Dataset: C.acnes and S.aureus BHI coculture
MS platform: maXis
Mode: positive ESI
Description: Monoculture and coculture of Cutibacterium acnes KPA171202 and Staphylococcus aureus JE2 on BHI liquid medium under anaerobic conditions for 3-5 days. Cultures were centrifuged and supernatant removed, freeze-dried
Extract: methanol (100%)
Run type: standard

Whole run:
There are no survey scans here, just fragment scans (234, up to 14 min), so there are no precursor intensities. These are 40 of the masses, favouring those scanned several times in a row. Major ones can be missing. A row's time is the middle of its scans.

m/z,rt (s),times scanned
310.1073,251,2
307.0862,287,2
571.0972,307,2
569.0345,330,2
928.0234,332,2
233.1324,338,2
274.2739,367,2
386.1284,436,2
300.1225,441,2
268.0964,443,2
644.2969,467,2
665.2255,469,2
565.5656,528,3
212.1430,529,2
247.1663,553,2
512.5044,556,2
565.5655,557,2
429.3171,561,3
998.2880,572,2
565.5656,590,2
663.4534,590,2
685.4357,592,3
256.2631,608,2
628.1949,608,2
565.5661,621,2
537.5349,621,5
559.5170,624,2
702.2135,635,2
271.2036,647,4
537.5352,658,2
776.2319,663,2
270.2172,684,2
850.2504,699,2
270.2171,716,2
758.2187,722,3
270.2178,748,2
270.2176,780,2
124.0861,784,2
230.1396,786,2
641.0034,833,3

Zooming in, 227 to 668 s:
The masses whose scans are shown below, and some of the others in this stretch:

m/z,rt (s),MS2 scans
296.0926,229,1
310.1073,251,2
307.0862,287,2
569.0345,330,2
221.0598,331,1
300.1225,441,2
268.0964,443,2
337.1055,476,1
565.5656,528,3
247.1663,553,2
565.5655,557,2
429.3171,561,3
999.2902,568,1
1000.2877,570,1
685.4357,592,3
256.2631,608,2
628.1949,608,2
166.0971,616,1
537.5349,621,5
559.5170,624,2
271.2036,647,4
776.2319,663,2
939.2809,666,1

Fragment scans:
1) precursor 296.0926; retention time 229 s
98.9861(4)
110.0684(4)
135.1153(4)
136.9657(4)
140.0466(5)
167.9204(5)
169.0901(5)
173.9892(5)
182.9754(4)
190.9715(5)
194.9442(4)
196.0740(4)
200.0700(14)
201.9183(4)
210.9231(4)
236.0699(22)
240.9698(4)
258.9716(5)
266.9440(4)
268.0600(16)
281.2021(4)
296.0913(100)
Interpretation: Losses from the precursor: C2H4 to 268.0600, C2H4O2 to 236.0699. Formula candidates: C17H14NO4+, score 0.10. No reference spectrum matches.

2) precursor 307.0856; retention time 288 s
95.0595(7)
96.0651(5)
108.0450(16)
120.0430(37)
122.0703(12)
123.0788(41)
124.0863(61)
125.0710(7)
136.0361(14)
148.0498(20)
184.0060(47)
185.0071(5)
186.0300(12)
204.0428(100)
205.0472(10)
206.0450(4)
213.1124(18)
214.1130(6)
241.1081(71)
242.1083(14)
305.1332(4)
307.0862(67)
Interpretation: [M+H]+ of C13H14N4O3S, probably Cc1cc(C)nc(NS(=O)(=O)c2ccc(NC=O)cc2)n1. Estimated probability 0.72. Likely class: Benzene and substituted derivatives.
Possible structures for C13H14N4O3S [M+H]+ (probability):
Cc1cc(C)nc(NS(=O)(=O)c2ccc(NC=O)cc2)n1: 72%
not listed: 28%
Fragment ions:
95.0595 = C5H7N2+
120.0430 = C7H6NO+
122.0703 = C6H8N3+
123.0788 = C6H9N3+•
124.0863 = C6H10N3+
125.0710 = C6H9N2O+
148.0498 = C7H6N3O+
184.0060 = C7H6NO3S+
186.0300 = C11H6O3+•
204.0428 = C6H10N3O3S+
213.1124 = C12H13N4+ (loss of CH2O3S)
241.1081 = C13H13N4O+ (loss of H2O2S)
307.0862 = C13H15N4O3S+ (precursor)

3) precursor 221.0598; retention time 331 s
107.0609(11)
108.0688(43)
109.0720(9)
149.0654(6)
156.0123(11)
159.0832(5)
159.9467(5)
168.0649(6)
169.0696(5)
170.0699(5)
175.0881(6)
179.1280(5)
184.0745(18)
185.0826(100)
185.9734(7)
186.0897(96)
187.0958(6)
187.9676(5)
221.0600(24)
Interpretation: Losses from the precursor: HCl to 185.0826. No formula scored well. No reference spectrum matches.

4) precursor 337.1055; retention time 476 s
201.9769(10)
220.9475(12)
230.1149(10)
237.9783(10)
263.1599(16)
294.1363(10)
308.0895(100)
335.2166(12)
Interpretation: Best ion formula, uncertain: C18H18NaO5+. This ion alone may not settle the call.

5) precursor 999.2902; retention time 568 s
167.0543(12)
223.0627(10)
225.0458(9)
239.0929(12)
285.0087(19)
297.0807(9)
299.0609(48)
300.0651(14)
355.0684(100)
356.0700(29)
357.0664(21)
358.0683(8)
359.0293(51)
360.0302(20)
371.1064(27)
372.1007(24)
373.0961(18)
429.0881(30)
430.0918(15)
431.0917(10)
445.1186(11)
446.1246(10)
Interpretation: Likely siloxane background ion. Estimated probability 0.95.

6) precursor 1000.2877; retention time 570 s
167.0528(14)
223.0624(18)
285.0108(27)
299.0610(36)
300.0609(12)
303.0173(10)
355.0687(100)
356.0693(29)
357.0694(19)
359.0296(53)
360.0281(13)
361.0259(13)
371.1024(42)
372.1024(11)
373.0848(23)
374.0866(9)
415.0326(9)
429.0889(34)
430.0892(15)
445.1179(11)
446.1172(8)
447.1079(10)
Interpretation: Likely siloxane background ion. Estimated probability 0.95.

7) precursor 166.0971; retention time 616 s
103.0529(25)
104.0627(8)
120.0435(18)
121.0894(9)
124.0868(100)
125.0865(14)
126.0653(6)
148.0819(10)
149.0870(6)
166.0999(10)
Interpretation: Best ion formula, uncertain: C8H12N3O+. This spectrum alone may not be enough to confirm it. Estimated probability 0.73.
Fragment ions:
120.0435 = C7H6NO+ (loss of CH6N2)
124.0868 = C6H10N3+ (loss of C2H2O)
126.0653 = C5H8N3O+ (loss of C3H4)

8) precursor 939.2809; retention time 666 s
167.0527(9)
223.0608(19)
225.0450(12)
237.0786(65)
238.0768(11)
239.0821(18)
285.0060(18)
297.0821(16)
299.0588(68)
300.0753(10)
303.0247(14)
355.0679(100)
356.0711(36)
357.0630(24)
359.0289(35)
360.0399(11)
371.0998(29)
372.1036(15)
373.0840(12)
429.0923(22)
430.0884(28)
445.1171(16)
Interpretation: Likely siloxane background ion. Estimated probability 0.95.

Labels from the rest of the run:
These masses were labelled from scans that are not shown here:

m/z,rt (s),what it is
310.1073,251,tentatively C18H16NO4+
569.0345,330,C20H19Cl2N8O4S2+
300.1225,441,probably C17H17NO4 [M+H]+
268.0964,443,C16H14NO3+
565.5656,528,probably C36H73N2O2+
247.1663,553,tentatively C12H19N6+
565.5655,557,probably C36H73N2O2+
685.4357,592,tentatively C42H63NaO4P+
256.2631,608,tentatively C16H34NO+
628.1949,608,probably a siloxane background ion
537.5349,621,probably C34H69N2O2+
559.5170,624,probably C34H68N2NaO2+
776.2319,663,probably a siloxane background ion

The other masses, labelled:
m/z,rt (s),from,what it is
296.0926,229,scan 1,unlabelled
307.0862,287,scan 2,"likely Cc1cc(C)nc(NS(=O)(=O)c2ccc(NC=O)cc2)n1, C13H14N4O3S [M+H]+"
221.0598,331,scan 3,unlabelled
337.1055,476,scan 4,tentatively C18H18NaO5+
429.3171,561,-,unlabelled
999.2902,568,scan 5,probably a siloxane background ion
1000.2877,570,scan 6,probably a siloxane background ion
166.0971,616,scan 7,tentatively C8H12N3O+
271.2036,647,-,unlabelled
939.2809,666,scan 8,probably a siloxane background ion